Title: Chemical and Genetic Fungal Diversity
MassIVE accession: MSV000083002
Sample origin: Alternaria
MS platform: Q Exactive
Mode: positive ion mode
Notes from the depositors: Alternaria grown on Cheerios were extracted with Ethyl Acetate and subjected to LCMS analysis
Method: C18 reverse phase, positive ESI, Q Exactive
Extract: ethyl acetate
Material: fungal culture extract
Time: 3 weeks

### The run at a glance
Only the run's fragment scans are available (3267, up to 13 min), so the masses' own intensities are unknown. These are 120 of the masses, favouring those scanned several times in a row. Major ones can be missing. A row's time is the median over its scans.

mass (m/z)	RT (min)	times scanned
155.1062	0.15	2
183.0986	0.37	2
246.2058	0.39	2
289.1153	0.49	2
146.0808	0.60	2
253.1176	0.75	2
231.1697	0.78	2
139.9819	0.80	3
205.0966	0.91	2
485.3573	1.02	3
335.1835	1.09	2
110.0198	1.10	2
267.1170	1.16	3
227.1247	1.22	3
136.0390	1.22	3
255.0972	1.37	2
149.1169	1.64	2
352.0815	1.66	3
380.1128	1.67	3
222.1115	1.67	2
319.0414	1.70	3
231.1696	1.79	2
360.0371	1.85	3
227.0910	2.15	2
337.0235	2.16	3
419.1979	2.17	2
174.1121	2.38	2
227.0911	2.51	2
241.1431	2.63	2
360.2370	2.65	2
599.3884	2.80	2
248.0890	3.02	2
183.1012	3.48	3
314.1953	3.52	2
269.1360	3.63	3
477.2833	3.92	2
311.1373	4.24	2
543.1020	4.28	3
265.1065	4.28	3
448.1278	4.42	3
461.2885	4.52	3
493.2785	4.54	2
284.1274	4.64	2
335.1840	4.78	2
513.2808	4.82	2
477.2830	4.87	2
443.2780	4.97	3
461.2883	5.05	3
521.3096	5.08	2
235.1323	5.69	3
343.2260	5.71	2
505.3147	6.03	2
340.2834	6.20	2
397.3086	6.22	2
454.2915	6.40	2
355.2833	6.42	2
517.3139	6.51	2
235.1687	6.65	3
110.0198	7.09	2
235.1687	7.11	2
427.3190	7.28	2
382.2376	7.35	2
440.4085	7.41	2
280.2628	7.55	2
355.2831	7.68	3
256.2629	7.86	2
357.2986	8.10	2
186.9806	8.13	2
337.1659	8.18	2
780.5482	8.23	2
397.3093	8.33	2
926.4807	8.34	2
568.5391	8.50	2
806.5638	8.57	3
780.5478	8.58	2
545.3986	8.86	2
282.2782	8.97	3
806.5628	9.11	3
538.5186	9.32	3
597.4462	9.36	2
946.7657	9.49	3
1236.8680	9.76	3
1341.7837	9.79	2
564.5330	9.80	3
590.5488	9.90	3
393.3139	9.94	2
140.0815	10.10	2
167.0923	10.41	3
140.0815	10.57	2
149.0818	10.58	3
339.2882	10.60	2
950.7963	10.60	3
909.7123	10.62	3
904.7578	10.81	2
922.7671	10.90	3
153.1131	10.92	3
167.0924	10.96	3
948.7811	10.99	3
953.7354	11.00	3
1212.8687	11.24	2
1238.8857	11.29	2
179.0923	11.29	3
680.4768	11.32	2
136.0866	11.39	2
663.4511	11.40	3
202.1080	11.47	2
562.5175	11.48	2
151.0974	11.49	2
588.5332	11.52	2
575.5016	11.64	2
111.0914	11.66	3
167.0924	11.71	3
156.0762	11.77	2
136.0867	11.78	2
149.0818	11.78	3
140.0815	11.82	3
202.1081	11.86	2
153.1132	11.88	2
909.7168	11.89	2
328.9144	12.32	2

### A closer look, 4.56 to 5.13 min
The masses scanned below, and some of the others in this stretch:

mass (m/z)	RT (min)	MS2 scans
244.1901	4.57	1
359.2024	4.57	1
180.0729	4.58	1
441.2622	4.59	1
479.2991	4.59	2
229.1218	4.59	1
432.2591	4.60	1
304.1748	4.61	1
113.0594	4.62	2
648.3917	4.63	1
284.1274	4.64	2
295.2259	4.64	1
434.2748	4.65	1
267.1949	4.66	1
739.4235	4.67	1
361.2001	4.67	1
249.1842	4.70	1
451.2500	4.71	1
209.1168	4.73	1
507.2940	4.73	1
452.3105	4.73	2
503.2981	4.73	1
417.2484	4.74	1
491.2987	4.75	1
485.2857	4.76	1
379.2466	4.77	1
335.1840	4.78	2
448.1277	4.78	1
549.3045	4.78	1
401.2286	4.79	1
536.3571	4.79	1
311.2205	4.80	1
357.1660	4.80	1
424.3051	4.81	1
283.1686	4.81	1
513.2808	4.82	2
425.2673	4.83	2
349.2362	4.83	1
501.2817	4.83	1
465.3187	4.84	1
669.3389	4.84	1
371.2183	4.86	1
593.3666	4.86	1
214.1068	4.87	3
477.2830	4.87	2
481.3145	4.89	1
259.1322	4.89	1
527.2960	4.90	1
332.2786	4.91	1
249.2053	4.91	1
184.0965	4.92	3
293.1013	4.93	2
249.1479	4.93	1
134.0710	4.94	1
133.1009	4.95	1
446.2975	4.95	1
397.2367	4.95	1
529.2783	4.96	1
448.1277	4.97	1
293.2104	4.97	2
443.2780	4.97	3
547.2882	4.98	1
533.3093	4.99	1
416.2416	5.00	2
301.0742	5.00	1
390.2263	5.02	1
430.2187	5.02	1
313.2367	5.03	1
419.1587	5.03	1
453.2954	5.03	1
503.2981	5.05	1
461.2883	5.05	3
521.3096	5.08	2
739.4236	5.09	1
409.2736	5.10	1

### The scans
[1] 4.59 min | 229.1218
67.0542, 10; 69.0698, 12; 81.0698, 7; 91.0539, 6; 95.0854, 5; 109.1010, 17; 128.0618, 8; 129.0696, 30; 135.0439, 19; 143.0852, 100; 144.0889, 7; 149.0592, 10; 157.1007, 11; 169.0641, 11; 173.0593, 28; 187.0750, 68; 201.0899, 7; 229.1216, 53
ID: Ion formula C15H17O2+; adduct and structure open.
Peaks:
- m/z 67.0542 C5H7+
- m/z 69.0698 C5H9+
- m/z 81.0698 C6H9+
- m/z 91.0539 C7H7+
- m/z 95.0854 C7H11+
- m/z 109.1010 C8H13+
- m/z 129.0696 C10H9+
- m/z 135.0439 C8H7O2+
- m/z 143.0852 C11H11+
- m/z 149.0592 C9H9O2+
- m/z 157.1007 C12H13+
- m/z 169.0641 C12H9O+
- m/z 173.0593 C11H9O2+
- m/z 187.0750 C12H11O2+
- m/z 201.0899 C13H13O2+
- m/z 229.1216 C15H17O2+ precursor

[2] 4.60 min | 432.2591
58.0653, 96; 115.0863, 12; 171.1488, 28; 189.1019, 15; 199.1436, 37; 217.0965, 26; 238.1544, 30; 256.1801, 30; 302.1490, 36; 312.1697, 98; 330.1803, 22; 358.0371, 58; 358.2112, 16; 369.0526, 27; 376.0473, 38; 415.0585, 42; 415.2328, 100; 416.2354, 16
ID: [M+NH4]+ of C22H30N4O4; a weak lead is Tentoxin, CC(C)CC1NC(=O)C(C)N(C)C(=O)CNC(=O)C(=Cc2ccccc2)N(C)C1=O or something close to it.
Peaks:
- m/z 58.0653 C3H8N+
- m/z 115.0863 C5H11N2O+
- m/z 171.1488 C9H19N2O+
- m/z 189.1019 C11H13N2O+
- m/z 199.1436 C10H19N2O2+
- m/z 217.0965 C12H13N2O2+
- m/z 238.1544 C12H20N3O2+
- m/z 256.1801 C16H22N3+
- m/z 302.1490 C16H20N3O3+
- m/z 312.1697 C18H22N3O2+
- m/z 330.1803 C18H24N3O3+
- m/z 358.2112 C20H28N3O3+
- m/z 415.2328 C22H31N4O4+

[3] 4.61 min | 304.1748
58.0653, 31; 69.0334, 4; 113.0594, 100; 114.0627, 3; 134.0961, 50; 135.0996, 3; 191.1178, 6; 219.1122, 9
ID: Ion formula probably C14H26NO6+.
Peaks:
- m/z 113.0594 C6H9O2+

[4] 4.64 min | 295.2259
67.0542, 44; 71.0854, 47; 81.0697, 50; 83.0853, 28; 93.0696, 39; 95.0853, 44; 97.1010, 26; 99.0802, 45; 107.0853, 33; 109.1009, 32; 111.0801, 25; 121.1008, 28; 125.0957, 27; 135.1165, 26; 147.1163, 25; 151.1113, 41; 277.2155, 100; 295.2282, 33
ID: A weak lead: FA 18:3;O, C18H30O3, [M+H]+.
Peaks:
- m/z 67.0542 C5H7+
- m/z 71.0854 C5H11+
- m/z 81.0697 C6H9+
- m/z 83.0853 C6H11+
- m/z 93.0696 C7H9+
- m/z 95.0853 C7H11+
- m/z 97.1010 C7H13+
- m/z 99.0802 C6H11O+
- m/z 107.0853 C8H11+
- m/z 109.1009 C8H13+
- m/z 111.0801 C7H11O+
- m/z 125.0957 C8H13O+
- m/z 135.1165 C10H15+
- m/z 147.1163 C11H15+
- m/z 151.1113 C10H15O+
- m/z 277.2155 C18H29O2+
- m/z 295.2282 C18H31O3+ precursor

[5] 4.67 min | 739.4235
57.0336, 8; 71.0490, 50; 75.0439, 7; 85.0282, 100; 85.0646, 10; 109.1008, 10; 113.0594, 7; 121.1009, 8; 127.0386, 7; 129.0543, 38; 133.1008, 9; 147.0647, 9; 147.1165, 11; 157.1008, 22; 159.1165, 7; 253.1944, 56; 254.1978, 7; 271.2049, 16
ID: [M+H]+ of C39H62O13; a weak lead is CC1OC(OC2C(OC3CCC4(C)C(=CCC5C4CCC4(C)C5CC5OC6(CCC(CO)CO6)C(C)C54)C3)OC(CO)C(O)C2O)C(O)C(O)C1O or something close to it. Likely class: Steroids and steroid derivatives.
Peaks:
- m/z 57.0336 C3H5O+
- m/z 71.0490 C4H7O+
- m/z 75.0439 C3H7O2+
- m/z 85.0282 C4H5O2+
- m/z 85.0646 C5H9O+
- m/z 109.1008 C8H13+
- m/z 113.0594 C6H9O2+
- m/z 127.0386 C6H7O3+
- m/z 129.0543 C6H9O3+
- m/z 133.1008 C10H13+
- m/z 147.0647 C6H11O4+
- m/z 147.1165 C11H15+
- m/z 157.1008 C12H13+
- m/z 159.1165 C12H15+
- m/z 253.1944 C19H25+
- m/z 271.2049 C19H27O+

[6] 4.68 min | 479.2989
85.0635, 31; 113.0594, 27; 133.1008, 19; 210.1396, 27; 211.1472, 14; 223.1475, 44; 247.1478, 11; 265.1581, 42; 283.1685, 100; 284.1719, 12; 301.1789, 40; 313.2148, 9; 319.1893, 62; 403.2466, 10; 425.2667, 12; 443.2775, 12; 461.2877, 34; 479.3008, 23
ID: Ion C27H43O7+, likely [M+H]+ of C27H42O7; structure open. Likely class: Steroids and steroid derivatives.
Peaks:
- m/z 113.0594 C6H9O2+
- m/z 133.1008 C10H13+
- m/z 210.1396 C16H18+•
- m/z 211.1472 C16H19+
- m/z 223.1475 C17H19+
- m/z 247.1478 C19H19+
- m/z 301.1789 C19H25O3+
- m/z 313.2148 C21H29O2+
- m/z 319.1893 C19H27O4+
- m/z 403.2466 C24H35O5+
- m/z 425.2667 C27H37O4+
- m/z 443.2775 C27H39O5+
- m/z 461.2877 C27H41O6+
- m/z 479.3008 C27H43O7+ precursor

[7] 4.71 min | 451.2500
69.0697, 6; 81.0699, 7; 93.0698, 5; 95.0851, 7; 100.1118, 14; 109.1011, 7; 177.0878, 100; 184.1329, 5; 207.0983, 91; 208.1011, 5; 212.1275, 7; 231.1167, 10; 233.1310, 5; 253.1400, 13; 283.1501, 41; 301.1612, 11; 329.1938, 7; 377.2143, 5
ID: Low-mass fragments fit 109.1011 C8H13+, 100.1118 C6H14N+, 95.0851 C7H11+, 93.0698 C7H9+, 81.0699 C6H9+, 69.0697 C5H9+.

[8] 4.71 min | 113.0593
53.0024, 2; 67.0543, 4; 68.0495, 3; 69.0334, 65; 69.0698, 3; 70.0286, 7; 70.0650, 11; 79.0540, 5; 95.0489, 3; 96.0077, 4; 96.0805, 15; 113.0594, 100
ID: Low-mass fragments fit 79.0540 C6H7+, 70.0286 C3H4NO+, 69.0698 C5H9+, 69.0334 C4H5O+, 67.0543 C5H7+.

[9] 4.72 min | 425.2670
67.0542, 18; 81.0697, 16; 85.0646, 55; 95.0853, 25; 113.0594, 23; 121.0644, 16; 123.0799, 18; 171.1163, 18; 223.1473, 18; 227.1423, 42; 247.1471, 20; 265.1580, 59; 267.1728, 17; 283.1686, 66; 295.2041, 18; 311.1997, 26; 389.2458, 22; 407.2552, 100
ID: Precursor loses 2 H2O to 389.2458. Low-mass fragments fit 171.1163 C13H15+, 123.0799 C8H11O+, 121.0644 C8H9O+, 113.0594 C6H9O2+, 95.0853 C7H11+, 85.0646 C5H9O+, 81.0697 C6H9+, 67.0542 C5H7+.

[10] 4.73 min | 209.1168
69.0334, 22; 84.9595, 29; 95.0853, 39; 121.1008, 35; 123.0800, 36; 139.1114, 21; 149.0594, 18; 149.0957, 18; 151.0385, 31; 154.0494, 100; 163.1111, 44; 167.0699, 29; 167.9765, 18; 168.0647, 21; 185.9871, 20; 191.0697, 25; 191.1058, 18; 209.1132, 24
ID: Precursor loses H2O to 191.1058, C3H6 to 167.0699, CH2O2 to 163.1111, C2H4O2 to 149.0957. Low-mass fragments fit 167.0699 C9H11O3+, 163.1111 C11H15O+, 149.0957 C10H13O+, 139.1114 C9H15O+, 123.0800 C8H11O+, 95.0853 C7H11+, 69.0334 C4H5O+.

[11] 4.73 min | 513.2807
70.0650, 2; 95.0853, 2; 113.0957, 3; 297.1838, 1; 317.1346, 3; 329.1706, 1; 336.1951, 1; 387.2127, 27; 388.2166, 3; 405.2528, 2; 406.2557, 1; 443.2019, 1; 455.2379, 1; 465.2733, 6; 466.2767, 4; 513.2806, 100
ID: Ion C28H42NaO7+, likely [M+Na]+ of C28H42O7; structure open.
Peaks:
- m/z 95.0853 C7H11+
- m/z 113.0957 C7H13O+
- m/z 297.1838 C20H25O2+
- m/z 317.1346 C16H22NaO5+
- m/z 387.2127 C21H32NaO5+
- m/z 443.2019 C23H32NaO7+
- m/z 455.2379 C25H36NaO6+
- m/z 513.2806 C28H42NaO7+ precursor

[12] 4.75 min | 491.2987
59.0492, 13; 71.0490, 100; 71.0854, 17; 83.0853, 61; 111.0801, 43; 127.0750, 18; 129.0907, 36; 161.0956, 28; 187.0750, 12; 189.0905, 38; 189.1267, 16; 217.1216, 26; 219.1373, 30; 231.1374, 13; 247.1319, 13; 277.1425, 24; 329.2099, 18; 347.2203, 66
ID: Appears at about the same time as scan 11, and the two masses fit one molecule, C28H42O7, as [M+Na]+ there and [M+H]+ here. The ion is then C28H43O7+.
Peaks:
- m/z 59.0492 C3H7O+
- m/z 71.0490 C4H7O+
- m/z 71.0854 C5H11+
- m/z 83.0853 C6H11+
- m/z 111.0801 C7H11O+
- m/z 127.0750 C7H11O2+
- m/z 129.0907 C7H13O2+
- m/z 161.0956 C11H13O+
- m/z 187.0750 C12H11O2+
- m/z 189.0905 C12H13O2+
- m/z 189.1267 C13H17O+
- m/z 217.1216 C14H17O2+
- m/z 219.1373 C14H19O2+
- m/z 231.1374 C15H19O2+
- m/z 247.1319 C15H19O3+
- m/z 277.1425 C16H21O4+
- m/z 329.2099 C21H29O3+
- m/z 347.2203 C21H31O4+

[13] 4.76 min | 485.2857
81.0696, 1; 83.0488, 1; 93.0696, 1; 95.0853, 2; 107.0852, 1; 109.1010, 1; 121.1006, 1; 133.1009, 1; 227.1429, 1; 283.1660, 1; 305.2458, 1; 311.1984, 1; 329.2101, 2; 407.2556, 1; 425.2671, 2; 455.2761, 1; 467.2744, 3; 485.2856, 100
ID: Ion formula probably C27H42NaO6+.
Peaks:
- m/z 81.0696 C6H9+
- m/z 83.0488 C5H7O+
- m/z 93.0696 C7H9+
- m/z 95.0853 C7H11+
- m/z 107.0852 C8H11+
- m/z 109.1010 C8H13+
- m/z 133.1009 C10H13+
- m/z 227.1429 C16H19O+
- m/z 283.1660 C17H24NaO2+
- m/z 305.2458 C20H33O2+
- m/z 311.1984 C19H28NaO2+
- m/z 329.2101 C21H29O3+
- m/z 425.2671 C27H37O4+
- m/z 455.2761 C26H40NaO5+
- m/z 467.2744 C27H40NaO5+
- m/z 485.2856 C27H42NaO6+ precursor

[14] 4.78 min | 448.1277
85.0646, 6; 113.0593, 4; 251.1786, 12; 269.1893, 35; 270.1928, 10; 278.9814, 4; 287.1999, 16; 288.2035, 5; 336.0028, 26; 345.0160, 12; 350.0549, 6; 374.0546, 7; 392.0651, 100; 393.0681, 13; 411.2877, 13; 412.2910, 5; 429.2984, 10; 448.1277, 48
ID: Reads as metal adduct ion.

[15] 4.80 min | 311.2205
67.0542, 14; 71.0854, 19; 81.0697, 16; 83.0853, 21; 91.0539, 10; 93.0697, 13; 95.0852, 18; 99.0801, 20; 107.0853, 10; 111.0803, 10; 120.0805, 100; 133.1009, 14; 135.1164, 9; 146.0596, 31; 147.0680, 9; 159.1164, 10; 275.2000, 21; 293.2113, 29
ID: Precursor loses 2 H2O to 275.2000. Low-mass fragments fit 135.1164 C10H15+, 133.1009 C10H13+, 120.0805 C8H10N+, 111.0803 C7H11O+, 107.0853 C8H11+, 99.0801 C6H11O+, 95.0852 C7H11+, 93.0697 C7H9+, 91.0539 C7H7+, 83.0853 C6H11+, 81.0697 C6H9+, 71.0854 C5H11+, 67.0542 C5H7+.

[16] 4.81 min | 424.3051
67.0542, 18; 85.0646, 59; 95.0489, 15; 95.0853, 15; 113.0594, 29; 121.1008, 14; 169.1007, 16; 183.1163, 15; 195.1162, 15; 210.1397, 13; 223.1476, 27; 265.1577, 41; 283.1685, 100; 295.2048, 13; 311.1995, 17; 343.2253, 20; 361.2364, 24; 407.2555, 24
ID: Ion C24H42NO5+, likely [M+NH4]+ of C24H38O5; structure open. This scan alone may not settle the call.
Peaks:
- m/z 67.0542 C5H7+
- m/z 85.0646 C5H9O+
- m/z 95.0489 C6H7O+
- m/z 95.0853 C7H11+
- m/z 113.0594 C6H9O2+
- m/z 169.1007 C13H13+
- m/z 183.1163 C14H15+
- m/z 195.1162 C15H15+
- m/z 210.1397 C16H18+•
- m/z 223.1476 C17H19+
- m/z 295.2048 C21H27O+
- m/z 311.1995 C21H27O2+
- m/z 343.2253 C22H31O3+
- m/z 361.2364 C22H33O4+

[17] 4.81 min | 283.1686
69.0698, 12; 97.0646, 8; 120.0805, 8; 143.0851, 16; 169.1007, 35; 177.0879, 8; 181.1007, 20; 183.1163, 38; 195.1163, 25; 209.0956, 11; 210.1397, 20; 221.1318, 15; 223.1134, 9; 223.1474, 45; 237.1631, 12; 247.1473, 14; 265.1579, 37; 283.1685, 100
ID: Formula only (level 4): ion C19H23O2+; adduct uncertain.
Peaks:
- m/z 69.0698 C5H9+
- m/z 97.0646 C6H9O+
- m/z 143.0851 C11H11+
- m/z 169.1007 C13H13+
- m/z 181.1007 C14H13+
- m/z 183.1163 C14H15+
- m/z 195.1163 C15H15+
- m/z 209.0956 C15H13O+
- m/z 210.1397 C16H18+•
- m/z 221.1318 C17H17+
- m/z 223.1474 C17H19+
- m/z 237.1631 C18H21+
- m/z 247.1473 C19H19+
- m/z 265.1579 C19H21O+
- m/z 283.1685 C19H23O2+ precursor

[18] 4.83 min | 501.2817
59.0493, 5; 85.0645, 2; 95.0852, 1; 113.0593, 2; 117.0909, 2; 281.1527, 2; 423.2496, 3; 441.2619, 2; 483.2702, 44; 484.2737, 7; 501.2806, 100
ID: Ion C27H42NaO7+, likely [M+Na]+ of C27H42O7; structure open. Likely class: Steroids and steroid derivatives.
Peaks:
- m/z 59.0493 C3H7O+
- m/z 85.0645 C5H9O+
- m/z 113.0593 C6H9O2+
- m/z 117.0909 C6H13O2+
- m/z 423.2496 C25H36NaO4+
- m/z 441.2619 C27H37O5+
- m/z 483.2702 C27H40NaO6+
- m/z 501.2806 C27H42NaO7+ precursor
Candidates for C27H42O7 [M+Na]+, with the chance of each:
- CC(C)(O)CCC(O)C(C)(O)C1CCC2(O)C3=CC(=O)C4CC(=O)C(O)CC4(C)C3CCC12C 0.27
- CC1(C)CCC(C(C)(O)C2CCC3(O)C4=CC(=O)C5(O)CC(O)C(O)CC5(C)C4CCC23C)O1 0.06
- CC(C)(O)CCC(O)C(C)(O)C1CC=C2C3=C(CCC21C)C1(C)CC(O)C(O)CC1(O)C(=O)C3 0.05
- something else 0.62

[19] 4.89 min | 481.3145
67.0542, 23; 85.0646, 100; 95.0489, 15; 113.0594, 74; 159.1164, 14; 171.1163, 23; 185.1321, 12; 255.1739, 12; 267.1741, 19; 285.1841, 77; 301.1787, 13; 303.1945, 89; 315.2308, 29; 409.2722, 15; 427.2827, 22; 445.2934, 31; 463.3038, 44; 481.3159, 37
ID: Ion C27H45O7+, likely [M+H]+ of C27H44O7; structure open. Likely class: Steroids and steroid derivatives.
Peaks:
- m/z 67.0542 C5H7+
- m/z 85.0646 C5H9O+
- m/z 95.0489 C6H7O+
- m/z 113.0594 C6H9O2+
- m/z 159.1164 C12H15+
- m/z 171.1163 C13H15+
- m/z 185.1321 C14H17+
- m/z 255.1739 C18H23O+
- m/z 303.1945 C19H27O3+
- m/z 315.2308 C21H31O2+
- m/z 409.2722 C27H37O3+
- m/z 427.2827 C27H39O4+
- m/z 445.2934 C27H41O5+
- m/z 463.3038 C27H43O6+
- m/z 481.3159 C27H45O7+ precursor

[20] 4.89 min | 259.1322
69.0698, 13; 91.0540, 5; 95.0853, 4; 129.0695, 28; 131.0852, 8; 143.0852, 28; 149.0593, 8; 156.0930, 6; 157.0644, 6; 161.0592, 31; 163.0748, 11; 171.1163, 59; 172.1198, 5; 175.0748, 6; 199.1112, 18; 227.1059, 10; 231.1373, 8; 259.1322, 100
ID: Ion formula C16H19O3+; adduct and structure open.
Peaks:
- m/z 69.0698 C5H9+
- m/z 91.0540 C7H7+
- m/z 95.0853 C7H11+
- m/z 129.0695 C10H9+
- m/z 131.0852 C10H11+
- m/z 143.0852 C11H11+
- m/z 149.0593 C9H9O2+
- m/z 156.0930 C12H12+•
- m/z 157.0644 C11H9O+
- m/z 161.0592 C10H9O2+
- m/z 163.0748 C10H11O2+
- m/z 171.1163 C13H15+
- m/z 175.0748 C11H11O2+
- m/z 199.1112 C14H15O+
- m/z 227.1059 C15H15O2+
- m/z 231.1373 C15H19O2+
- m/z 259.1322 C16H19O3+ precursor

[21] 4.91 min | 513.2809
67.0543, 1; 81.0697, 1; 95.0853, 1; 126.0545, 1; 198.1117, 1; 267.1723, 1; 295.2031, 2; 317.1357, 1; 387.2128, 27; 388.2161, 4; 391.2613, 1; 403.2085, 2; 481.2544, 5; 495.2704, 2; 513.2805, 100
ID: Ion C28H42NaO7+, likely [M+Na]+ of C28H42O7; structure open.
Peaks:
- m/z 81.0697 C6H9+
- m/z 95.0853 C7H11+
- m/z 295.2031 C19H28NaO+
- m/z 387.2128 C21H32NaO5+
- m/z 403.2085 C21H32NaO6+
- m/z 481.2544 C27H38NaO6+
- m/z 495.2704 C28H40NaO6+
- m/z 513.2805 C28H42NaO7+ precursor

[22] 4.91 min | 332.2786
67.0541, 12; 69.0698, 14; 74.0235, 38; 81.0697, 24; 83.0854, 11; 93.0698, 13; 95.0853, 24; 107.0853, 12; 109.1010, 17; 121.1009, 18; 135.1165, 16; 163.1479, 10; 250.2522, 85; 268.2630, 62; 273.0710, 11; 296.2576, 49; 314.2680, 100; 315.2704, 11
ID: Ion C18H38NO4+, likely [M+H]+ of C18H37NO4; structure open. Likely class: Fatty Acyls.
Peaks:
- m/z 67.0541 C5H7+
- m/z 69.0698 C5H9+
- m/z 74.0235 C2H4NO2+
- m/z 81.0697 C6H9+
- m/z 83.0854 C6H11+
- m/z 93.0698 C7H9+
- m/z 95.0853 C7H11+
- m/z 107.0853 C8H11+
- m/z 109.1010 C8H13+
- m/z 135.1165 C10H15+
- m/z 163.1479 C12H19+
- m/z 250.2522 C17H32N+
- m/z 268.2630 C17H34NO+
- m/z 296.2576 C18H34NO2+
- m/z 314.2680 C18H36NO3+
Candidates for C18H37NO4 [M+H]+, with the chance of each:
- Simplifungin, CCCCCCC(O)CCCCCCCCC(O)C(N)C(=O)O 0.10
- CCCCCCCCCCCCCC(O)CC(O)C(N)C(=O)O (in silico) 0.03
- something else 0.87

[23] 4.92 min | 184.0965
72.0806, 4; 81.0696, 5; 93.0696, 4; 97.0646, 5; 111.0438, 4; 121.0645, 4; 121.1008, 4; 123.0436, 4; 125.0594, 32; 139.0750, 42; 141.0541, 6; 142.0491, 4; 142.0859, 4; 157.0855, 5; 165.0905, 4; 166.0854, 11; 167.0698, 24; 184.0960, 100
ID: Ion C9H14NO3+, likely [M+H]+ of C9H13NO3; structure open.
Peaks:
- m/z 72.0806 C4H10N+
- m/z 81.0696 C6H9+
- m/z 93.0696 C7H9+
- m/z 97.0646 C6H9O+
- m/z 111.0438 C6H7O2+
- m/z 121.0645 C8H9O+
- m/z 123.0436 C7H7O2+
- m/z 125.0594 C7H9O2+
- m/z 139.0750 C8H11O2+
- m/z 141.0541 C7H9O3+
- m/z 142.0491 C6H8NO3+
- m/z 142.0859 C7H12NO2+
- m/z 157.0855 C8H13O3+
- m/z 166.0854 C9H12NO2+
- m/z 167.0698 C9H11O3+
- m/z 184.0960 C9H14NO3+ precursor
Candidates for C9H13NO3 [M+H]+, with the chance of each:
- 3-Aipta, CC(=O)C1=C(O)C(C(C)C)NC1=O 0.20
- something else 0.80

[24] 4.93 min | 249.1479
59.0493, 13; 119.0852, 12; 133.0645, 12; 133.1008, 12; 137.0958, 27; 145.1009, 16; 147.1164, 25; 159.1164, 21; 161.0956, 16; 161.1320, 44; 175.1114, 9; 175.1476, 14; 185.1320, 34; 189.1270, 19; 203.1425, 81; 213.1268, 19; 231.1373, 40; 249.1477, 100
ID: Ion C15H21O3+, likely [M+H]+ of C15H20O3; structure open. Likely class: Prenol lipids.
Peaks:
- m/z 59.0493 C3H7O+
- m/z 119.0852 C9H11+
- m/z 133.0645 C9H9O+
- m/z 133.1008 C10H13+
- m/z 137.0958 C9H13O+
- m/z 145.1009 C11H13+
- m/z 147.1164 C11H15+
- m/z 159.1164 C12H15+
- m/z 161.0956 C11H13O+
- m/z 161.1320 C12H17+
- m/z 175.1114 C12H15O+
- m/z 175.1476 C13H19+
- m/z 185.1320 C14H17+
- m/z 189.1270 C13H17O+
- m/z 203.1425 C14H19O+
- m/z 213.1268 C15H17O+
- m/z 231.1373 C15H19O2+
- m/z 249.1477 C15H21O3+ precursor

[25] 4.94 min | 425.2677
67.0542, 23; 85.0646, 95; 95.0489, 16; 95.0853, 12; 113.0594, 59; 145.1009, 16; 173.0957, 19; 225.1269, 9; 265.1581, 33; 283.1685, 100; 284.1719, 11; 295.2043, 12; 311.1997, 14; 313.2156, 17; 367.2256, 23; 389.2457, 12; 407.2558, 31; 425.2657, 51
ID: Ion formula C27H37O4+; adduct and structure open.
Peaks:
- m/z 67.0542 C5H7+
- m/z 85.0646 C5H9O+
- m/z 95.0489 C6H7O+
- m/z 95.0853 C7H11+
- m/z 113.0594 C6H9O2+
- m/z 145.1009 C11H13+
- m/z 173.0957 C12H13O+
- m/z 225.1269 C16H17O+
- m/z 265.1581 C19H21O+
- m/z 283.1685 C19H23O2+
- m/z 295.2043 C21H27O+
- m/z 311.1997 C21H27O2+
- m/z 313.2156 C21H29O2+
- m/z 367.2256 C24H31O3+
- m/z 389.2457 C27H33O2+
- m/z 407.2558 C27H35O3+
- m/z 425.2657 C27H37O4+ precursor

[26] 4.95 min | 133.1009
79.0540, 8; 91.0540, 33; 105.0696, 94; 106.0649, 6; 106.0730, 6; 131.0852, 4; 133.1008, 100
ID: Ion formula C10H13+; adduct and structure open.
Peaks:
- m/z 79.0540 C6H7+
- m/z 91.0540 C7H7+
- m/z 105.0696 C8H9+
- m/z 133.1008 C10H13+ precursor

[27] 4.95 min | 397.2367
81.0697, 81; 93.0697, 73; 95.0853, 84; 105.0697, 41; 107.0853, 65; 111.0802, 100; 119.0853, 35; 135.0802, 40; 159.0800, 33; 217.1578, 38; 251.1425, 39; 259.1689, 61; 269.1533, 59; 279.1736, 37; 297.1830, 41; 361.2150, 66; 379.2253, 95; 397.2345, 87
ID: Ion formula C25H33O4+; adduct and structure open.
Peaks:
- m/z 81.0697 C6H9+
- m/z 93.0697 C7H9+
- m/z 95.0853 C7H11+
- m/z 105.0697 C8H9+
- m/z 107.0853 C8H11+
- m/z 111.0802 C7H11O+
- m/z 119.0853 C9H11+
- m/z 135.0802 C9H11O+
- m/z 159.0800 C11H11O+
- m/z 217.1578 C15H21O+
- m/z 251.1425 C18H19O+
- m/z 259.1689 C17H23O2+
- m/z 269.1533 C18H21O2+
- m/z 279.1736 C20H23O+
- m/z 361.2150 C25H29O2+
- m/z 379.2253 C25H31O3+
- m/z 397.2345 C25H33O4+ precursor

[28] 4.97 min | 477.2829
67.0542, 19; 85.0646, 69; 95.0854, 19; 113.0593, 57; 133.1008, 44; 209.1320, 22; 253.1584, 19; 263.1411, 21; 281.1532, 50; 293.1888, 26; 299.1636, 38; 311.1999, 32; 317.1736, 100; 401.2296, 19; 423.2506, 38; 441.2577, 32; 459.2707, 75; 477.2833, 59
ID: Ion formula C27H41O7+; adduct and structure open.
Peaks:
- m/z 67.0542 C5H7+
- m/z 85.0646 C5H9O+
- m/z 95.0854 C7H11+
- m/z 113.0593 C6H9O2+
- m/z 133.1008 C10H13+
- m/z 209.1320 C16H17+
- m/z 253.1584 C18H21O+
- m/z 299.1636 C19H23O3+
- m/z 311.1999 C21H27O2+
- m/z 317.1736 C19H25O4+
- m/z 423.2506 C27H35O4+
- m/z 477.2833 C27H41O7+ precursor

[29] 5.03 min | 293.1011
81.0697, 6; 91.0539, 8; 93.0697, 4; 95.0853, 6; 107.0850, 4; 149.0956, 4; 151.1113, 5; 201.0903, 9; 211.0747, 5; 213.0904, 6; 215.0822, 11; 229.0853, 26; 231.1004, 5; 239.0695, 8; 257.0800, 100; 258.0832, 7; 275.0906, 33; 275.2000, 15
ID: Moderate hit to Altenuene, COc1cc(O)c2c(c1)C1=CC(O)C(O)CC1(C)OC2=O; C15H16O6 as [M+H]+. The formula is firmer than the structure.
Peaks:
- m/z 201.0903 C13H13O2+
- m/z 211.0747 C14H11O2+
- m/z 213.0904 C14H13O2+
- m/z 229.0853 C14H13O3+
- m/z 231.1004 C14H15O3+
- m/z 239.0695 C15H11O3+
- m/z 257.0800 C15H13O4+
- m/z 275.0906 C15H15O5+

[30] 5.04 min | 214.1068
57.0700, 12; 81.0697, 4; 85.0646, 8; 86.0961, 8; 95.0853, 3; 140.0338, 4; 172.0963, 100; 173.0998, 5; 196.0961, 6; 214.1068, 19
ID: Ion formula C10H16NO4+; adduct and structure open.
Peaks:
- m/z 57.0700 C4H9+
- m/z 81.0697 C6H9+
- m/z 85.0646 C5H9O+
- m/z 86.0961 C5H12N+
- m/z 140.0338 C6H6NO3+
- m/z 172.0963 C8H14NO3+
- m/z 196.0961 C10H14NO3+
- m/z 214.1068 C10H16NO4+ precursor

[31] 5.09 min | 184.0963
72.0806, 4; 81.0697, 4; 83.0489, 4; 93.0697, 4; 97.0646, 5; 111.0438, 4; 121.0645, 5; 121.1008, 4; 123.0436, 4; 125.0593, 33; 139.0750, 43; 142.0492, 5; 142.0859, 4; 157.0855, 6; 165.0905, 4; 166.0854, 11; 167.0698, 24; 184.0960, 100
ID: Ion C9H14NO3+, likely [M+H]+ of C9H13NO3; structure open.
Peaks:
- m/z 72.0806 C4H10N+
- m/z 81.0697 C6H9+
- m/z 83.0489 C5H7O+
- m/z 93.0697 C7H9+
- m/z 97.0646 C6H9O+
- m/z 111.0438 C6H7O2+
- m/z 121.0645 C8H9O+
- m/z 123.0436 C7H7O2+
- m/z 125.0593 C7H9O2+
- m/z 139.0750 C8H11O2+
- m/z 142.0492 C6H8NO3+
- m/z 142.0859 C7H12NO2+
- m/z 157.0855 C8H13O3+
- m/z 166.0854 C9H12NO2+
- m/z 167.0698 C9H11O3+
- m/z 184.0960 C9H14NO3+ precursor
Candidates for C9H13NO3 [M+H]+, with the chance of each:
- 3-Aipta, CC(=O)C1=C(O)C(C(C)C)NC1=O 0.15
- something else 0.85

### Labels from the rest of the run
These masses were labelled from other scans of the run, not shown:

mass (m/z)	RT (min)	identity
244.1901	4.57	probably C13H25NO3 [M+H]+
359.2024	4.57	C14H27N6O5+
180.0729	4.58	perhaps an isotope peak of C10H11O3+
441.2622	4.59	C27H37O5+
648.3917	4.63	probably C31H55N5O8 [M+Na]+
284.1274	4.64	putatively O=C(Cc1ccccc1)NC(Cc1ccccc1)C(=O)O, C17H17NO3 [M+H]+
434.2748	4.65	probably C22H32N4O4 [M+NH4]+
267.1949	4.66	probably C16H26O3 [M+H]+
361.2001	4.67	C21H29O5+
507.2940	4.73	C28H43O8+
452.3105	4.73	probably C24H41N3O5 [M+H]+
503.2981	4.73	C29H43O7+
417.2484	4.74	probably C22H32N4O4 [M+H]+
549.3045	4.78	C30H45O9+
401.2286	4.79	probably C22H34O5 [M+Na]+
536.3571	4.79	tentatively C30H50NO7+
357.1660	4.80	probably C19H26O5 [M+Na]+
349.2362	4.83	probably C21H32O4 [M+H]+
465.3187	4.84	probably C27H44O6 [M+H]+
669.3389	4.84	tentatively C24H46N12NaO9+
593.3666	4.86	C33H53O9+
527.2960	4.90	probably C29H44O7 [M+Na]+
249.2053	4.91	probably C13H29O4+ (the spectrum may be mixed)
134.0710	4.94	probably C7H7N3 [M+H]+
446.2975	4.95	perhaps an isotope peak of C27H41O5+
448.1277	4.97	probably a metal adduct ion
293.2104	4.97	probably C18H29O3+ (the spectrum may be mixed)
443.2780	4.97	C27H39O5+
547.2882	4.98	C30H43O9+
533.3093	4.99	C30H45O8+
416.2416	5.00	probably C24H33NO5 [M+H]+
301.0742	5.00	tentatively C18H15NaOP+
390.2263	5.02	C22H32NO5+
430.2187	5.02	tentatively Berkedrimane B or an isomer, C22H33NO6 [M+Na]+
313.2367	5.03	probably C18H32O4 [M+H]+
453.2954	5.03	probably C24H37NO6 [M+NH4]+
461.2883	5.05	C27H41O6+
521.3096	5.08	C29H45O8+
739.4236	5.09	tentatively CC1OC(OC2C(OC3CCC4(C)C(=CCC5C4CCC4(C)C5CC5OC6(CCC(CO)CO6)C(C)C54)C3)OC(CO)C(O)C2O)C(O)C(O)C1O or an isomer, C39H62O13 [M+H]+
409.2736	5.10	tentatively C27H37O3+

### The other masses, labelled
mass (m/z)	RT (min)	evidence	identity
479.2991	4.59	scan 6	probably C27H42O7 [M+H]+
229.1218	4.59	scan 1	C15H17O2+
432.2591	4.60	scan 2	tentatively Tentoxin or an isomer, C22H30N4O4 [M+NH4]+
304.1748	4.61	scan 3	tentatively C14H26NO6+
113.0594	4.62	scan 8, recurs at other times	unknown (perhaps background, or a peak's tail)
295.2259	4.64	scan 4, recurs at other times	tentatively FA 18:3;O, C18H30O3 [M+H]+ (perhaps background, or a peak's tail)
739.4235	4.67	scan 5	tentatively CC1OC(OC2C(OC3CCC4(C)C(=CCC5C4CCC4(C)C5CC5OC6(CCC(CO)CO6)C(C)C54)C3)OC(CO)C(O)C2O)C(O)C(O)C1O or an isomer, C39H62O13 [M+H]+
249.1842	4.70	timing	probably [M+H-H2O]+ of the molecule that gives 267.1949 (C16H26O3)
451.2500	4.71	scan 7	unknown
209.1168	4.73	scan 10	unknown
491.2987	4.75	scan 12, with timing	probably [M+H]+ of the molecule that gives 513.2808 (C28H42O7)
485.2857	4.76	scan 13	tentatively C27H42NaO6+
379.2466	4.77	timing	probably [M+H]+ of the molecule that gives 401.2286 (C22H34O5)
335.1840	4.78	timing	probably [M+H]+ of the molecule that gives 357.1660 (C19H26O5)
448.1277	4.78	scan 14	probably a metal adduct ion
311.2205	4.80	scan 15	unknown
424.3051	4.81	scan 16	probably C24H38O5 [M+NH4]+
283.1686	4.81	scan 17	C19H23O2+
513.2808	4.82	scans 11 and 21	probably C28H42O7 [M+Na]+
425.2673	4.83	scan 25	C27H37O4+
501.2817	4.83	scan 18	probably C27H42O7 [M+Na]+
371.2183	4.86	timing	probably [M+Na]+ of the molecule that gives 349.2362 (C21H32O4)
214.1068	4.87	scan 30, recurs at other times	C10H16NO4+ (perhaps background, or a peak's tail)
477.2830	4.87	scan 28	C27H41O7+
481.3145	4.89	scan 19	probably C27H44O7 [M+H]+
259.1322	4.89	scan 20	C16H19O3+
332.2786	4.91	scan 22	probably C18H37NO4 [M+H]+
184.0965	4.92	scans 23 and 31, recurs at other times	probably C9H13NO3 [M+H]+ (perhaps background, or a peak's tail)
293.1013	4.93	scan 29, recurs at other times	tentatively Altenuene or an isomer, C15H16O6 [M+H]+ (perhaps background, or a peak's tail)
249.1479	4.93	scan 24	probably C15H20O3 [M+H]+
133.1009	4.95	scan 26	C10H13+
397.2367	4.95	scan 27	C25H33O4+
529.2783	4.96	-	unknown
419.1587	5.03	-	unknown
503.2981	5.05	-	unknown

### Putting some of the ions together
- At 4.66 min, 2 masses probably come from one molecule, C16H26O3: 267.1949 [M+H]+ and 249.1842 [M+H-H2O]+.
- At 4.79 min, 2 masses probably come from one molecule, C22H34O5: 401.2286 [M+Na]+ and 379.2466 [M+H]+.
- At 4.80 min, 2 masses probably come from one molecule, C19H26O5: 357.1660 [M+Na]+ and 335.1840 [M+H]+.
- At 4.82 min, 2 masses probably come from one molecule, C28H42O7: 513.2808 [M+Na]+ and 491.2987 [M+H]+.
- At 4.83 min, 2 masses probably come from one molecule, C21H32O4: 349.2362 [M+H]+ and 371.2183 [M+Na]+.